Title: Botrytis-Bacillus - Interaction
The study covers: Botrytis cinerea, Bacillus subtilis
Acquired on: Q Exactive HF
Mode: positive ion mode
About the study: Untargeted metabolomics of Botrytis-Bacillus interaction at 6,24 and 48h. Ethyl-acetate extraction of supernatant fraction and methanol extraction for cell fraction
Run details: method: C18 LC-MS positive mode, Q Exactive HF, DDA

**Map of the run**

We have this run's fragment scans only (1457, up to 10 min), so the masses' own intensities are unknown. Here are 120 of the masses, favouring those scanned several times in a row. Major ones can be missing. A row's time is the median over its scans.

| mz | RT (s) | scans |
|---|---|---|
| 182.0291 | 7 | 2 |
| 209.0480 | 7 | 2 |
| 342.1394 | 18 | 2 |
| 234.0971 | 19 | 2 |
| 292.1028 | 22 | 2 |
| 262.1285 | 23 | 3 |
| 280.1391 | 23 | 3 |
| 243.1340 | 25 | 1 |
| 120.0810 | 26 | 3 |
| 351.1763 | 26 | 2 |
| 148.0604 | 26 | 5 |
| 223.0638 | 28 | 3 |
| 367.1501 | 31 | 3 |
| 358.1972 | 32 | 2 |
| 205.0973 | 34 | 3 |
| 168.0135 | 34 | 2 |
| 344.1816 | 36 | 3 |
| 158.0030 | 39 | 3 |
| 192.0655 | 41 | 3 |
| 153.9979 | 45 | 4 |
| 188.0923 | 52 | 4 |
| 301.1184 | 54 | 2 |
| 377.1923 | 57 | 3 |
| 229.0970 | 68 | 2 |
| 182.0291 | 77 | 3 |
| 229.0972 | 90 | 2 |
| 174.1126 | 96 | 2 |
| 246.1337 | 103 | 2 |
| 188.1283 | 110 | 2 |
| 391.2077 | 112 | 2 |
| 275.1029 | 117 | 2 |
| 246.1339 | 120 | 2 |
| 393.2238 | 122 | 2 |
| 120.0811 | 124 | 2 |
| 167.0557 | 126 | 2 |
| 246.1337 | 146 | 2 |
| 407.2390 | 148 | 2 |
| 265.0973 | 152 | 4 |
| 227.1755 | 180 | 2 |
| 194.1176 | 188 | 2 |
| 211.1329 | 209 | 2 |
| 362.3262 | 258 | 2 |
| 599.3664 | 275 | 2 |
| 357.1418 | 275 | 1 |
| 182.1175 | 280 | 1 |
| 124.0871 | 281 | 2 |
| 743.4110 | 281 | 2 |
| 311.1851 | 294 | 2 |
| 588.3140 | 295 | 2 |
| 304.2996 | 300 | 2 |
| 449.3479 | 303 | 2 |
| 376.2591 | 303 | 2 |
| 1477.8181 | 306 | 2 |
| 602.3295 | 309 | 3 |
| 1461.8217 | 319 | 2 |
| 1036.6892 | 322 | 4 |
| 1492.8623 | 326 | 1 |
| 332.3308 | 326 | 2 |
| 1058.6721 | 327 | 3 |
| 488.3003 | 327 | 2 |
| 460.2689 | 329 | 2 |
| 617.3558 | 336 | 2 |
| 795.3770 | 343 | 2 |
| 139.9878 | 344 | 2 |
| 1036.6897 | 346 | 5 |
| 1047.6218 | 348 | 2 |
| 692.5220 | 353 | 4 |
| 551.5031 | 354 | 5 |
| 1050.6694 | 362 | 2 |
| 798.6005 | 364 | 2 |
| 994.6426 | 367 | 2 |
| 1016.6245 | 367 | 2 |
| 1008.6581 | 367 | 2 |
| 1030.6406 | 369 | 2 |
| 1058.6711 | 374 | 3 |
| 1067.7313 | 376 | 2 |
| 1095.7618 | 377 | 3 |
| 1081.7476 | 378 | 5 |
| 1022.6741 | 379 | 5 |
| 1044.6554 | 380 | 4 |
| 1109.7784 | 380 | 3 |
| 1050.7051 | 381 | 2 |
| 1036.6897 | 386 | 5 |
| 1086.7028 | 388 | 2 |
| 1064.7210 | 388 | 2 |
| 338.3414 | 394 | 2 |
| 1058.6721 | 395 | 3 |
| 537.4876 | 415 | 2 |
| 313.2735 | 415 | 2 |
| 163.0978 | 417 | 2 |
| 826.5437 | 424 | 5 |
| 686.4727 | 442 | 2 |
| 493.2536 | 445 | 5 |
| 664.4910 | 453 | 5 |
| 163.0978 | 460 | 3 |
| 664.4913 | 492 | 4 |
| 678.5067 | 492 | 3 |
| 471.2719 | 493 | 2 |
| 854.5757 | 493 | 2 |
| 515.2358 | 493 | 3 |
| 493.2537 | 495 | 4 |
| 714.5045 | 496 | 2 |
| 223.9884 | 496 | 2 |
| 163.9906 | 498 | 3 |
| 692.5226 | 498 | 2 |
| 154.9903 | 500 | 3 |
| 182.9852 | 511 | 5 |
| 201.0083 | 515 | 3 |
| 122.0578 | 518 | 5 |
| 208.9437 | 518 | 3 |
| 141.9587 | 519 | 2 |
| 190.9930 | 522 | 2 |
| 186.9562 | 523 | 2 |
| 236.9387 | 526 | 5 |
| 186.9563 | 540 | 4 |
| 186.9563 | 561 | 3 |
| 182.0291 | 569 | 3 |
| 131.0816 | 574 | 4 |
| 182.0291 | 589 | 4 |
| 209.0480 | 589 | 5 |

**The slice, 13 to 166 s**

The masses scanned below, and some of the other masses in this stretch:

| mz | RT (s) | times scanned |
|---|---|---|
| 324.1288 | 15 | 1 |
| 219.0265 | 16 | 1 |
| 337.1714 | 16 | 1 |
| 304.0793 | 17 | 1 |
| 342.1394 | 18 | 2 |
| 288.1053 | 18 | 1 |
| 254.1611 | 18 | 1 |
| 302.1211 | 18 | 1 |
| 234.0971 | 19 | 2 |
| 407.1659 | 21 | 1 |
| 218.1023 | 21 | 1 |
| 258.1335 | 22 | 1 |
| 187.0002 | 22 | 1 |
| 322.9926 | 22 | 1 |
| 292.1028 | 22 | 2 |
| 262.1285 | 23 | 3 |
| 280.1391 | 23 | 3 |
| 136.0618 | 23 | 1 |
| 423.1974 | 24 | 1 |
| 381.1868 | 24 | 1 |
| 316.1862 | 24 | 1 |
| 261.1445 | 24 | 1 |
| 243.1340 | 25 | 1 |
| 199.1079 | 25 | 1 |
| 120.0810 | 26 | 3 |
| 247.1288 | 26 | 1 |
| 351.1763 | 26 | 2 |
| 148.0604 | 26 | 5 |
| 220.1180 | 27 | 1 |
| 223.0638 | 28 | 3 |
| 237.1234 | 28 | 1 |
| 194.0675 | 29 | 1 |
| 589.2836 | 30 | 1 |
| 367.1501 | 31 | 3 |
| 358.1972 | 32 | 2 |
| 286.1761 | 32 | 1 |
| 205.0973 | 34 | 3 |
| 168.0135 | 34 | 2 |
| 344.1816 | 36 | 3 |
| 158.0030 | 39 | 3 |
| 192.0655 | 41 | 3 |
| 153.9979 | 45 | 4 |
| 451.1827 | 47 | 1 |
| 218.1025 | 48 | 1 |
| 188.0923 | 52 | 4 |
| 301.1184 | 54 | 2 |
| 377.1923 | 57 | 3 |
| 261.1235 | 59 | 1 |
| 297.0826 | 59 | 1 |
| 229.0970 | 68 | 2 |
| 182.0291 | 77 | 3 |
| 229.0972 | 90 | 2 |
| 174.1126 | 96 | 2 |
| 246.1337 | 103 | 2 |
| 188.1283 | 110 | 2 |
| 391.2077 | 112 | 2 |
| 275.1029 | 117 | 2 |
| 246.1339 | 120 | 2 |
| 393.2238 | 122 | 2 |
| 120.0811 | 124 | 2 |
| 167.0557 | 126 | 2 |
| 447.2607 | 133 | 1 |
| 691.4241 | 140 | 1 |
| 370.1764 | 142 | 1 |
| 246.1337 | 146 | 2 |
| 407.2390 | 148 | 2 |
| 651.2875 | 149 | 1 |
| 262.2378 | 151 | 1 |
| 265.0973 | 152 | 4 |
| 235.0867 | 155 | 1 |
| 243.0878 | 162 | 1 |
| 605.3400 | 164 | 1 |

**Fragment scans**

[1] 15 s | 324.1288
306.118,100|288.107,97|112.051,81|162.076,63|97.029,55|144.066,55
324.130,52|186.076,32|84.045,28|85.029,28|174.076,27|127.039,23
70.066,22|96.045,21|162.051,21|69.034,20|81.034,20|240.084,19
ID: Composition C12H22NO9+; not identified further. Confidence 0.99.
Peak formulas, by exact mass:
  m/z 69.034 C4H5O+
  m/z 70.066 C4H8N+
  m/z 81.034 C5H5O+
  m/z 84.045 C4H6NO+
  m/z 85.029 C4H5O2+
  m/z 96.045 C5H6NO+
  m/z 97.029 C5H5O2+
  m/z 127.039 C6H7O3+
  m/z 144.066 C6H10NO3+
  m/z 162.076 C6H12NO4+
  m/z 174.076 C7H12NO4+
  m/z 186.076 C8H12NO4+
  m/z 306.118 C12H20NO8+ loss of H2O
  m/z 324.130 C12H22NO9+ (precursor)

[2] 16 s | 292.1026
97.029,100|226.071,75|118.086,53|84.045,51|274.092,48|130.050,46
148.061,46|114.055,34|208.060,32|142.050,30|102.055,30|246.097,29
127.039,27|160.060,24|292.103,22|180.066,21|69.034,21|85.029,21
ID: Composition C11H18NO8+; not identified further. Confidence 1.00. Likely class: Carboxylic acids and derivatives.
Peak formulas, by exact mass:
  m/z 69.034 C4H5O+
  m/z 84.045 C4H6NO+
  m/z 85.029 C4H5O2+
  m/z 97.029 C5H5O2+
  m/z 102.055 C4H8NO2+
  m/z 114.055 C5H8NO2+
  m/z 118.086 C5H12NO2+
  m/z 127.039 C6H7O3+
  m/z 130.050 C5H8NO3+
  m/z 142.050 C6H8NO3+
  m/z 148.061 C5H10NO4+
  m/z 160.060 C6H10NO4+
  m/z 180.066 C9H10NO3+
  m/z 208.060 C10H10NO4+
  m/z 226.071 C10H12NO5+
  m/z 246.097 C10H16NO6+ loss of CH2O2
  m/z 274.092 C11H16NO7+ loss of H2O
  m/z 292.103 C11H18NO8+ (precursor)

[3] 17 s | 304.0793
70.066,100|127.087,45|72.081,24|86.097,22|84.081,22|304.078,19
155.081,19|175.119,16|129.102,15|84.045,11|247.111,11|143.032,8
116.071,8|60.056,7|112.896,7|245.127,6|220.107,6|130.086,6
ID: Composition C13H15NNaO6+; not identified further. This ion alone may not settle the call. Confidence 0.95.
Peak formulas, by exact mass:
  m/z 70.066 C4H8N+
  m/z 72.081 C4H10N+
  m/z 84.045 C4H6NO+
  m/z 84.081 C5H10N+
  m/z 86.097 C5H12N+
  m/z 116.071 C5H10NO2+
  m/z 130.086 C6H12NO2+
  m/z 143.032 C4H8NaO4+
  m/z 304.078 C13H15NNaO6+ (precursor)

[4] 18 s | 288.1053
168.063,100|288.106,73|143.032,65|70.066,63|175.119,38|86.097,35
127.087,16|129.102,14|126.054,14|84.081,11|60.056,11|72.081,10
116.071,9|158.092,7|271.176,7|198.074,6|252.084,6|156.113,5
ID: C10H19NNaO7+; most likely C10H19NO7 as [M+Na]+. No structure assigned. Confidence 0.98.
Structure candidates for C10H19NO7 [M+Na]+, most likely first:
  O=CC(NCCCC(=O)O)C(O)C(O)C(O)CO (in silico), p=0.11
  COC(=O)C(C)NC(C=O)C(O)C(O)C(O)CO (in silico), p=0.04
  none of these, p=0.85
Peak formulas, by exact mass:
  m/z 70.066 C4H8N+
  m/z 72.081 C4H10N+
  m/z 84.081 C5H10N+
  m/z 86.097 C5H12N+
  m/z 116.071 C5H10NO2+
  m/z 143.032 C4H8NaO4+
  m/z 168.063 C6H11NNaO3+
  m/z 198.074 C7H13NNaO4+ loss of C3H6O3
  m/z 288.106 C10H19NNaO7+ (precursor)

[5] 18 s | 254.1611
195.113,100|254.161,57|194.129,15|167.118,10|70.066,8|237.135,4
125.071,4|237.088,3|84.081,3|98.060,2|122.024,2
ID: Composition C11H20N5O2+; not identified further. Confidence 1.00. Likely class: Carboxylic acids and derivatives.
Peak formulas, by exact mass:
  m/z 70.066 C4H8N+
  m/z 125.071 C6H9N2O+
  m/z 167.118 C9H15N2O+ loss of C2H5N3O
  m/z 194.129 C10H16N3O+ loss of CH4N2O
  m/z 195.113 C10H15N2O2+ loss of CH5N3
  m/z 237.135 C11H17N4O2+ loss of NH3
  m/z 254.161 C11H20N5O2+ (precursor)

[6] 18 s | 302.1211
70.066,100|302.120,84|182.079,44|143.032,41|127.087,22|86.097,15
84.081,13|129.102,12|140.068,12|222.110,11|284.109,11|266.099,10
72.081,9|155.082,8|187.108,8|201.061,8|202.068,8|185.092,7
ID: C11H21NNaO7+; most likely C11H21NO7 as [M+Na]+. No structure assigned. Confidence 0.97.
Peak formulas, by exact mass:
  m/z 70.066 C4H8N+
  m/z 72.081 C4H10N+
  m/z 84.081 C5H10N+
  m/z 86.097 C5H12N+
  m/z 140.068 C5H11NNaO2+
  m/z 143.032 C4H8NaO4+
  m/z 182.079 C7H13NNaO3+
  m/z 202.068 C6H13NNaO5+
  m/z 222.110 C10H17NNaO3+ loss of CH4O4
  m/z 302.120 C11H21NNaO7+ (precursor)

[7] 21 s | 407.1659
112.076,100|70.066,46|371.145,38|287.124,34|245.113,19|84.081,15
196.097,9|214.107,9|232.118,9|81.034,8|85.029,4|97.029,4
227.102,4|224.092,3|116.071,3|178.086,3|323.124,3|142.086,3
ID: C16H27N2O10+; most likely C16H26N2O10 as [M+H]+. No structure assigned. Confidence 0.76.
Structure candidates for C16H26N2O10 [M+H]+, most likely first:
  O=C(O)CCC(NC(=O)C1CCCN1CC1(O)OC(CO)C(O)C1O)C(=O)O (in silico), p=0.10
  O=C(O)CCC(NC(=O)C1CCCN1CC(=O)C(O)C(O)C(O)CO)C(=O)O (in silico), p=0.06
  none of these, p=0.84
Peak formulas, by exact mass:
  m/z 70.066 C4H8N+
  m/z 81.034 C5H5O+
  m/z 84.081 C5H10N+
  m/z 85.029 C4H5O2+
  m/z 97.029 C5H5O2+
  m/z 112.076 C6H10NO+
  m/z 196.097 C10H14NO3+
  m/z 214.107 C10H16NO4+
  m/z 227.102 C10H15N2O4+
  m/z 232.118 C10H18NO5+
  m/z 245.113 C10H17N2O5+
  m/z 287.124 C12H19N2O6+
  m/z 371.145 C16H23N2O8+ loss of 2 H2O

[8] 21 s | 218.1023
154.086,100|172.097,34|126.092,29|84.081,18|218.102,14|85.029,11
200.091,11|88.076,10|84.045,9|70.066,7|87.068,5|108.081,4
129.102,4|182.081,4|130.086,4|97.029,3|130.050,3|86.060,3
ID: Level 3: related to the [M+H]+ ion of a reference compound, CC(NC(CCC(=O)O)C(=O)O)C(=O)O, with +CH2 -O (-1.9793 Da). That gives C9H15NO5 ([M+H]+). The scaffold is a hypothesis.
Peak formulas, by exact mass:
  m/z 84.045 C4H6NO+
  m/z 85.029 C4H5O2+
  m/z 88.076 C4H10NO+
  m/z 108.081 C7H10N+
  m/z 126.092 C7H12NO+ loss of C2H4O4
  m/z 154.086 C8H12NO2+ loss of CH2O2 + H2O
  m/z 172.097 C8H14NO3+ loss of CH2O2
  m/z 182.081 C9H12NO3+ loss of 2 H2O
  m/z 200.091 C9H14NO4+ loss of H2O
  m/z 218.102 C9H16NO5+ (precursor)

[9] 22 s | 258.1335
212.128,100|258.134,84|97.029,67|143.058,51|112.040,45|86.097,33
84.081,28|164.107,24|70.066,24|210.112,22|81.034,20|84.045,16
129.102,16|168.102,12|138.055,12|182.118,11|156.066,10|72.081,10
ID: Composition C12H20NO5+; not identified further. Confidence 0.99. Likely class: Carboxylic acids and derivatives.
Peak formulas, by exact mass:
  m/z 70.066 C4H8N+
  m/z 72.081 C4H10N+
  m/z 81.034 C5H5O+
  m/z 84.045 C4H6NO+
  m/z 84.081 C5H10N+
  m/z 86.097 C5H12N+
  m/z 97.029 C5H5O2+
  m/z 112.040 C5H6NO2+
  m/z 138.055 C7H8NO2+
  m/z 156.066 C7H10NO3+
  m/z 164.107 C10H14NO+ loss of C2H6O4
  m/z 168.102 C9H14NO2+ loss of C3H6O3
  m/z 182.118 C10H16NO2+ loss of C2H4O3
  m/z 210.112 C11H16NO3+ loss of CH4O2
  m/z 212.128 C11H18NO3+ loss of CH2O2
  m/z 258.134 C12H20NO5+ (precursor)

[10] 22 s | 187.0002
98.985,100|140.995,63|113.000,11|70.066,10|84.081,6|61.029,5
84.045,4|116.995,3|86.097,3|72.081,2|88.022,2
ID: 3-phosphoglyceric acid, C3H7O7P, [M+H]+, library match (level 2). SMILES O=C(O)C(O)COP(=O)(O)O The spectrum does not separate it from 2-phosphoglyceric acid (O=C(O)C(CO)OP(=O)(O)O).
Peak formulas, by exact mass:
  m/z 61.029 C2H5O2+
  m/z 98.985 H4O4P+ loss of C3H4O3
  m/z 140.995 C2H6O5P+ loss of CH2O2

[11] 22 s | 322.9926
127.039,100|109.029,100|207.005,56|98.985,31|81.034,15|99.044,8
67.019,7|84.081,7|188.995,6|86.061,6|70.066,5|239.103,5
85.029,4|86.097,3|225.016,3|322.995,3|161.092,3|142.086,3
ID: Composition C6H13O11P2+; not identified further. Confidence 1.00. Likely class: Organooxygen compounds.
Peak formulas, by exact mass:
  m/z 67.019 C4H3O+
  m/z 81.034 C5H5O+
  m/z 85.029 C4H5O2+
  m/z 98.985 H4O4P+
  m/z 99.044 C5H7O2+
  m/z 109.029 C6H5O2+
  m/z 127.039 C6H7O3+
  m/z 322.995 C6H13O11P2+ (precursor)

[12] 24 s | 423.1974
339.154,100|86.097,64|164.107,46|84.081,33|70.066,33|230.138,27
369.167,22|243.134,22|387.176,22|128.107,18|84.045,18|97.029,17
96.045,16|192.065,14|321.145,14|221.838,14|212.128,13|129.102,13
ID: C17H31N2O10+; most likely C17H30N2O10 as [M+H]+. No structure assigned. Confidence 0.91. Likely class: Carboxylic acids and derivatives.
Structure candidates for C17H30N2O10 [M+H]+, most likely first:
  N-Fructosyl isoleucylglutamate, CCC(C)C(NCC1(O)OCC(O)C(O)C1O)C(=O)NC(CCC(=O)O)C(=O)O, p=0.14
  CC(C)CC(NCC(=O)C(O)C(O)C(O)CO)C(=O)NC(CCC(=O)O)C(=O)O (in silico), p=0.10
  none of these, p=0.76
Peak formulas, by exact mass:
  m/z 70.066 C4H8N+
  m/z 84.045 C4H6NO+
  m/z 84.081 C5H10N+
  m/z 86.097 C5H12N+
  m/z 96.045 C5H6NO+
  m/z 97.029 C5H5O2+
  m/z 128.107 C7H14NO+
  m/z 129.102 C6H13N2O+
  m/z 164.107 C10H14NO+
  m/z 192.065 C10H10NO3+
  m/z 212.128 C11H18NO3+
  m/z 243.134 C11H19N2O4+
  m/z 321.145 C16H21N2O5+
  m/z 369.167 C17H25N2O7+ loss of 3 H2O
  m/z 387.176 C17H27N2O8+ loss of 2 H2O

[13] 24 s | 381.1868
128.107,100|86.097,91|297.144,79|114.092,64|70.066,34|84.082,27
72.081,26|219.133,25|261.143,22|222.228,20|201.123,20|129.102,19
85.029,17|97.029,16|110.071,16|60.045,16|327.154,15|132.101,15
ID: C15H29N2O9+; most likely C15H28N2O9 as [M+H]+. No structure assigned. Confidence 0.90.
Peak formulas, by exact mass:
  m/z 60.045 C2H6NO+
  m/z 70.066 C4H8N+
  m/z 72.081 C4H10N+
  m/z 84.082 C5H10N+
  m/z 85.029 C4H5O2+
  m/z 86.097 C5H12N+
  m/z 97.029 C5H5O2+
  m/z 114.092 C6H12NO+
  m/z 128.107 C7H14NO+
  m/z 129.102 C6H13N2O+
  m/z 132.101 C6H14NO2+

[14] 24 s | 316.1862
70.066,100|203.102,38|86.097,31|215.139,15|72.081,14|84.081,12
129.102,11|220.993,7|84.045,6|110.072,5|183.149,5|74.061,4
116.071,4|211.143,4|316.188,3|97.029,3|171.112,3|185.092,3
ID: Tentatively Ile-Pro-Ser, CCC(C)C(N)C(=O)N1CCCC1C(=O)NC(CO)C(=O)O or a related isomer (C14H25N3O5, [M+H]+). Confidence 0.51. Likely class: Polypeptides.
Peak formulas, by exact mass:
  m/z 70.066 C4H8N+
  m/z 72.081 C4H10N+
  m/z 74.061 C3H8NO+
  m/z 84.045 C4H6NO+
  m/z 84.081 C5H10N+
  m/z 86.097 C5H12N+
  m/z 110.072 C5H8N3+
  m/z 116.071 C5H10NO2+
  m/z 129.102 C6H13N2O+
  m/z 183.149 C10H19N2O+
  m/z 203.102 C8H15N2O4+
  m/z 215.139 C10H19N2O3+
  m/z 316.188 C14H26N3O5+ (precursor)

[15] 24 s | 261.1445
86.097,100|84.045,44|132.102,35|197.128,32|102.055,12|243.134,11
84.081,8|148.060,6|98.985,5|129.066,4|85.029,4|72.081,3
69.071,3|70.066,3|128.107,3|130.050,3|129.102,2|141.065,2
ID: Composition C11H21N2O5+; not identified further. Confidence 1.00. Likely class: Carboxylic acids and derivatives.
Peak formulas, by exact mass:
  m/z 84.045 C4H6NO+
  m/z 84.081 C5H10N+
  m/z 86.097 C5H12N+
  m/z 102.055 C4H8NO2+
  m/z 129.066 C5H9N2O2+
  m/z 132.102 C6H14NO2+
  m/z 148.060 C5H10NO4+
  m/z 197.128 C10H17N2O2+ loss of CH2O2 + H2O
  m/z 243.134 C11H19N2O4+ loss of H2O

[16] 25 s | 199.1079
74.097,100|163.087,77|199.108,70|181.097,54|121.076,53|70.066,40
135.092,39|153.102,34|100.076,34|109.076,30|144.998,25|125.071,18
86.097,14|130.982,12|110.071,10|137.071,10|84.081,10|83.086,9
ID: C9H15N2O3+; most likely C9H14N2O3 as [M+H]+. No structure assigned. Confidence 0.93. Likely class: Diazines.
Structure candidates for C9H14N2O3 [M+H]+, most likely first:
  2-Methyl-3-(2',3',4'-trihydroxybutyl)pyrazine, Cc1nccnc1CC(O)C(O)CO, p=0.26
  4-(6-methylpyrazin-2-yl)butane-1,2,3-triol, Cc1cncc(CC(O)C(O)CO)n1, p=0.22
  none of these, p=0.52
Peak formulas, by exact mass:
  m/z 70.066 C4H8N+
  m/z 74.097 C4H12N+
  m/z 83.086 C6H11+
  m/z 84.081 C5H10N+
  m/z 86.097 C5H12N+
  m/z 100.076 C5H10NO+ loss of C4H5NO2
  m/z 109.076 C6H9N2+ loss of C3H6O3
  m/z 121.076 C7H9N2+ loss of C2H6O3
  m/z 125.071 C6H9N2O+ loss of C3H6O2
  m/z 135.092 C8H11N2+ loss of CH2O2 + H2O
  m/z 137.071 C7H9N2O+ loss of C2H6O2
  m/z 153.102 C8H13N2O+ loss of CH2O2
  m/z 163.087 C9H11N2O+ loss of 2 H2O
  m/z 181.097 C9H13N2O2+ loss of H2O
  m/z 199.108 C9H15N2O3+ (precursor)

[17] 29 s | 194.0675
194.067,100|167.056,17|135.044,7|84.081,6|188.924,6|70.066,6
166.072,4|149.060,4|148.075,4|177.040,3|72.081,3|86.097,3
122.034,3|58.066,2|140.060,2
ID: Tentative composition C7H8N5O2+. This spectrum alone may not be enough to confirm it.

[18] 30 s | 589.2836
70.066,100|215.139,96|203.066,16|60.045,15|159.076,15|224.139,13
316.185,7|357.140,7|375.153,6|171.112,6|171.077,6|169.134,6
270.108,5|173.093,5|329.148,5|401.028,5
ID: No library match. No confident formula. Low-mass fragments fit 173.093 C7H13N2O3+, 171.077 C7H11N2O3+, 169.134 C9H17N2O+, 159.076 C6H11N2O3+, 70.066 C4H8N+, 60.045 C2H6NO+. Possible markers: 70.066 (proline immonium).

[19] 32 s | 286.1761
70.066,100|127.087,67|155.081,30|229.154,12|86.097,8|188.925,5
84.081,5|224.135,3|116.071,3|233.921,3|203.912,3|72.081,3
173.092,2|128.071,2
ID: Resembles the [M+H]+ spectrum of diprotin A (CCC(C)C(N)C(=O)N1CCCC1C(=O)NC(C(=O)O)C(C)CC, m/z 342.2387); the precursor differs by -C4H8. So [M+H]+ of C13H23N3O4. Treat the relationship as a lead only.
Peak formulas, by exact mass:
  m/z 70.066 C4H8N+
  m/z 72.081 C4H10N+
  m/z 84.081 C5H10N+
  m/z 86.097 C5H12N+
  m/z 116.071 C5H10NO2+
  m/z 127.087 C6H11N2O+
  m/z 155.081 C7H11N2O2+
  m/z 173.092 C7H13N2O3+
  m/z 229.154 C11H21N2O3+ loss of C2H3NO

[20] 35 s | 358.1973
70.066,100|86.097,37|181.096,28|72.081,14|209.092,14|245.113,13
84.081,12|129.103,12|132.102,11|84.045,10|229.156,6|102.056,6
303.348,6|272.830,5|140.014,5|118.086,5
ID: C16H28N3O6+; most likely C16H27N3O6 as [M+H]+. No structure assigned. Confidence 0.95. Likely class: Carboxylic acids and derivatives.
Structure candidates for C16H27N3O6 [M+H]+, most likely first:
  Pro-Glu-Ile, CCC(C)C(NC(=O)C(CCC(=O)O)NC(=O)C1CCCN1)C(=O)O, p=0.12
  Glu-Ile-Pro, CCC(C)C(NC(=O)C(N)CCC(=O)O)C(=O)N1CCCC1C(=O)O, p=0.03
  none of these, p=0.85
Peak formulas, by exact mass:
  m/z 70.066 C4H8N+
  m/z 72.081 C4H10N+
  m/z 84.045 C4H6NO+
  m/z 84.081 C5H10N+
  m/z 86.097 C5H12N+
  m/z 102.056 C4H8NO2+
  m/z 118.086 C5H12NO2+
  m/z 129.103 C6H13N2O+
  m/z 132.102 C6H14NO2+
  m/z 209.092 C10H13N2O3+
  m/z 229.156 C11H21N2O3+

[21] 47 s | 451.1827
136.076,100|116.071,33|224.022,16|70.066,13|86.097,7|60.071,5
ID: Composition C20H27N4O8+; not identified further. Confidence 0.91.
Peak formulas, by exact mass:
  m/z 70.066 C4H8N+
  m/z 86.097 C5H12N+
  m/z 116.071 C5H10NO2+
  m/z 136.076 C8H10NO+

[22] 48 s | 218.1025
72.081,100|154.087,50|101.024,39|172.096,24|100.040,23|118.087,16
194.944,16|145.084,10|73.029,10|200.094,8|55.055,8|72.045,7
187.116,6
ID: [M+H]+ of C9H15NO5, probably 2-(3-carboxypropanoylamino)-3-methylbutanoic acid, CC(C)C(NC(=O)CCC(=O)O)C(=O)O. Confidence 0.72.
Structure candidates for C9H15NO5 [M+H]+, most likely first:
  2-(3-carboxypropanoylamino)-3-methylbutanoic acid, CC(C)C(NC(=O)CCC(=O)O)C(=O)O, p=0.72
  none of these, p=0.28
Peak formulas, by exact mass:
  m/z 55.055 C4H7+
  m/z 72.045 C3H6NO+
  m/z 72.081 C4H10N+ valine immonium
  m/z 73.029 C3H5O2+
  m/z 100.040 C4H6NO2+
  m/z 101.024 C4H5O3+
  m/z 118.087 C5H12NO2+
  m/z 154.087 C8H12NO2+ loss of CH2O2 + H2O
  m/z 172.096 C8H14NO3+ loss of CH2O2

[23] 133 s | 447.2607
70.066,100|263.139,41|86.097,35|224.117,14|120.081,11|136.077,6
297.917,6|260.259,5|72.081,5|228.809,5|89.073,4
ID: C23H35N4O5+; most likely C23H34N4O5 as [M+H]+. No structure assigned. Confidence 0.97. Likely class: Polypeptides.
Peak formulas, by exact mass:
  m/z 70.066 C4H8N+
  m/z 72.081 C4H10N+
  m/z 86.097 C5H12N+
  m/z 120.081 C8H10N+
  m/z 136.077 C8H10NO+
  m/z 263.139 C14H19N2O3+

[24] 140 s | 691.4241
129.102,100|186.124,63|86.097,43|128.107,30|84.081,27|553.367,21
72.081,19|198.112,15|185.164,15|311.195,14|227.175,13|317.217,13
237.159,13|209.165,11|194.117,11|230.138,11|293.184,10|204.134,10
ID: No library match. No confident formula. Low-mass fragments fit 129.102 C6H13N2O+, 128.107 C7H14NO+, 86.097 C5H12N+, 84.081 C5H10N+, 72.081 C4H10N+. Possible markers: 86.097 (leucine or isoleucine immonium), 84.081 (lysine or pipecolate immonium).

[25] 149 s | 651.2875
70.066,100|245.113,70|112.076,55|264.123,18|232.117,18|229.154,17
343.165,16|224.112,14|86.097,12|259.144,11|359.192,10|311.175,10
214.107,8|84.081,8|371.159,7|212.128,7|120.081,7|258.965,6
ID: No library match. No confident formula. Low-mass fragments fit 120.081 C8H10N+, 112.076 C6H10NO+, 86.097 C5H12N+, 84.081 C5H10N+, 70.066 C4H8N+. Possible markers: 70.066 (proline immonium).

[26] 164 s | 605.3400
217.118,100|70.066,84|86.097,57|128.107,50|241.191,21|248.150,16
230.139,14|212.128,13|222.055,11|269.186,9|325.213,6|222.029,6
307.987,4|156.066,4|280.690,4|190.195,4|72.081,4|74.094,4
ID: Tentative composition C27H49N4O11+. This spectrum alone may not be enough to confirm it. Confidence 0.67.
Peak formulas, by exact mass:
  m/z 70.066 C4H8N+
  m/z 86.097 C5H12N+
  m/z 128.107 C7H14NO+
  m/z 156.066 C7H10NO3+
  m/z 212.128 C11H18NO3+
  m/z 217.118 C9H17N2O4+
  m/z 222.055 C14H8NO2+
  m/z 230.139 C11H20NO4+
  m/z 241.191 C13H25N2O2+
  m/z 248.150 C11H22NO5+
  m/z 269.186 C14H25N2O3+
  m/z 325.213 C17H29N2O4+

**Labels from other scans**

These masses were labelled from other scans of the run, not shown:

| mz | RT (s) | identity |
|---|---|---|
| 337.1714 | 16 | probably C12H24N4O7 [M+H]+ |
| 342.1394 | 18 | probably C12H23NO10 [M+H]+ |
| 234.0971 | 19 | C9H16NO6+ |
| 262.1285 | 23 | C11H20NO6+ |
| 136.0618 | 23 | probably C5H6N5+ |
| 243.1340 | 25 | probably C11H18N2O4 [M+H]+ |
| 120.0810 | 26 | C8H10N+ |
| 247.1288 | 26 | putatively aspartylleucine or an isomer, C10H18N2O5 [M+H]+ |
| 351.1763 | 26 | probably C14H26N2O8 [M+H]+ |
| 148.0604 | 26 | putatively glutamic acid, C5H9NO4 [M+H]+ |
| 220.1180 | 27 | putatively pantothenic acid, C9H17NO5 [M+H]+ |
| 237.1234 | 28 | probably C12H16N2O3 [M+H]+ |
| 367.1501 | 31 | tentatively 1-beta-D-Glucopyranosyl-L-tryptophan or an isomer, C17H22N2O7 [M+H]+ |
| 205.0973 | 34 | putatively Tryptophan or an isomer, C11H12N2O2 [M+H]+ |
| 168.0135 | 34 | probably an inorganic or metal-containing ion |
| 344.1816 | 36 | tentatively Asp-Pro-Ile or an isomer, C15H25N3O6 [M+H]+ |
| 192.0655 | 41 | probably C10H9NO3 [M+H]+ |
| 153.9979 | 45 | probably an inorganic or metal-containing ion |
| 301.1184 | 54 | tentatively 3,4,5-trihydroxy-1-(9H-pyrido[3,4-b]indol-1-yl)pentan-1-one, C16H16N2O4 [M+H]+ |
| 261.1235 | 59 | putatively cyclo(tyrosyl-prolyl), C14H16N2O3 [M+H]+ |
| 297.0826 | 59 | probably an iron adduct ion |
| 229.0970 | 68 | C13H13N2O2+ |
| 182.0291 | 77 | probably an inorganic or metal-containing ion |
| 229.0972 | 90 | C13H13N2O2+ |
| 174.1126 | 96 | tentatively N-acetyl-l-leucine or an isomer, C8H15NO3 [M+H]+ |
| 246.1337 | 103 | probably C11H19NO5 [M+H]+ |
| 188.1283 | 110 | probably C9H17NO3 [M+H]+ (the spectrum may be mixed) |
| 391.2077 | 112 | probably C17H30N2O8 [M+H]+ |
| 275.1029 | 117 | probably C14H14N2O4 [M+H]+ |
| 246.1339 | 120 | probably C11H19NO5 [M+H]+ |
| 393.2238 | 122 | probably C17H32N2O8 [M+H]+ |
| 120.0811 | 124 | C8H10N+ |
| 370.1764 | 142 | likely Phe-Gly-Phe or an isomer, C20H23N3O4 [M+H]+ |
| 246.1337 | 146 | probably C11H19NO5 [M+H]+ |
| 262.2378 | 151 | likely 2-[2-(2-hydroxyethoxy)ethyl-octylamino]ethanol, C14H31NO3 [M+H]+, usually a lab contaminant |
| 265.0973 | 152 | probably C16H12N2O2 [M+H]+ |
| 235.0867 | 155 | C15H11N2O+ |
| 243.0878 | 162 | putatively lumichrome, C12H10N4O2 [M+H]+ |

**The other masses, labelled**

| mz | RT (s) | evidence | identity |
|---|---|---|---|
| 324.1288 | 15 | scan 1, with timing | probably [M+H-H2O]+ of the molecule that gives 342.1394 (C12H23NO10) |
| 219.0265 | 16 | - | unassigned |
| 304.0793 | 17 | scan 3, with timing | probably C13H15NNaO6+, though it may just be [M+K]+ of the molecule that gives 288.1053 (C10H19NO7) |
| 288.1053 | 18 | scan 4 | probably C10H19NO7 [M+Na]+ |
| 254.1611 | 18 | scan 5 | C11H20N5O2+ |
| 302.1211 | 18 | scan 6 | probably C11H21NO7 [M+Na]+ |
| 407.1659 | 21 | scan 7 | probably C16H26N2O10 [M+H]+ |
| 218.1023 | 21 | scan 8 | probably C9H15NO5 [M+H]+ |
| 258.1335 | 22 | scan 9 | C12H20NO5+ |
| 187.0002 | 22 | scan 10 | putatively 3-phosphoglyceric acid or an isomer, C3H7O7P [M+H]+ |
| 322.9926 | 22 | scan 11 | C6H13O11P2+ |
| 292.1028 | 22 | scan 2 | C11H18NO8+ |
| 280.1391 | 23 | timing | probably [M+H]+ of the molecule that gives 302.1211 (C11H21NO7) |
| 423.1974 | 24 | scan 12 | probably C17H30N2O10 [M+H]+ |
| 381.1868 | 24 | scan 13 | probably C15H28N2O9 [M+H]+ |
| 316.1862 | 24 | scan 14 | tentatively Ile-Pro-Ser or an isomer, C14H25N3O5 [M+H]+ |
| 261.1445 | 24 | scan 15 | C11H21N2O5+ |
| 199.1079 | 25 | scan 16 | probably C9H14N2O3 [M+H]+ |
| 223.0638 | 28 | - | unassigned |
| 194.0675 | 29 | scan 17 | tentatively C7H8N5O2+ |
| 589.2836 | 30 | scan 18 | unassigned |
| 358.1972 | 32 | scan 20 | probably C16H27N3O6 [M+H]+ |
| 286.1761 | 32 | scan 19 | probably C13H23N3O4 [M+H]+ |
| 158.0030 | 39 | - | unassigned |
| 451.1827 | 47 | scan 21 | C20H27N4O8+ |
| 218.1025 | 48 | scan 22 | likely 2-(3-carboxypropanoylamino)-3-methylbutanoic acid, C9H15NO5 [M+H]+ |
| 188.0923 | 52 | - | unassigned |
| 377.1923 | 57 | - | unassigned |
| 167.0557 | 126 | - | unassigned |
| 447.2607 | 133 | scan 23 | probably C23H34N4O5 [M+H]+ |
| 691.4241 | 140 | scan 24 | unassigned |
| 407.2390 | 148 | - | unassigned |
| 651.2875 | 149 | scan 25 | unassigned |
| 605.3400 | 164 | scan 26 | tentatively C27H49N4O11+ |

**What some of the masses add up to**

- At 18 s, 2 masses probably come from one molecule, C12H23NO10: 342.1394 [M+H]+ and 324.1288 [M+H-H2O]+.
- At 18 s, 2 masses probably come from one molecule, C11H21NO7: 302.1211 [M+Na]+ and 280.1391 [M+H]+.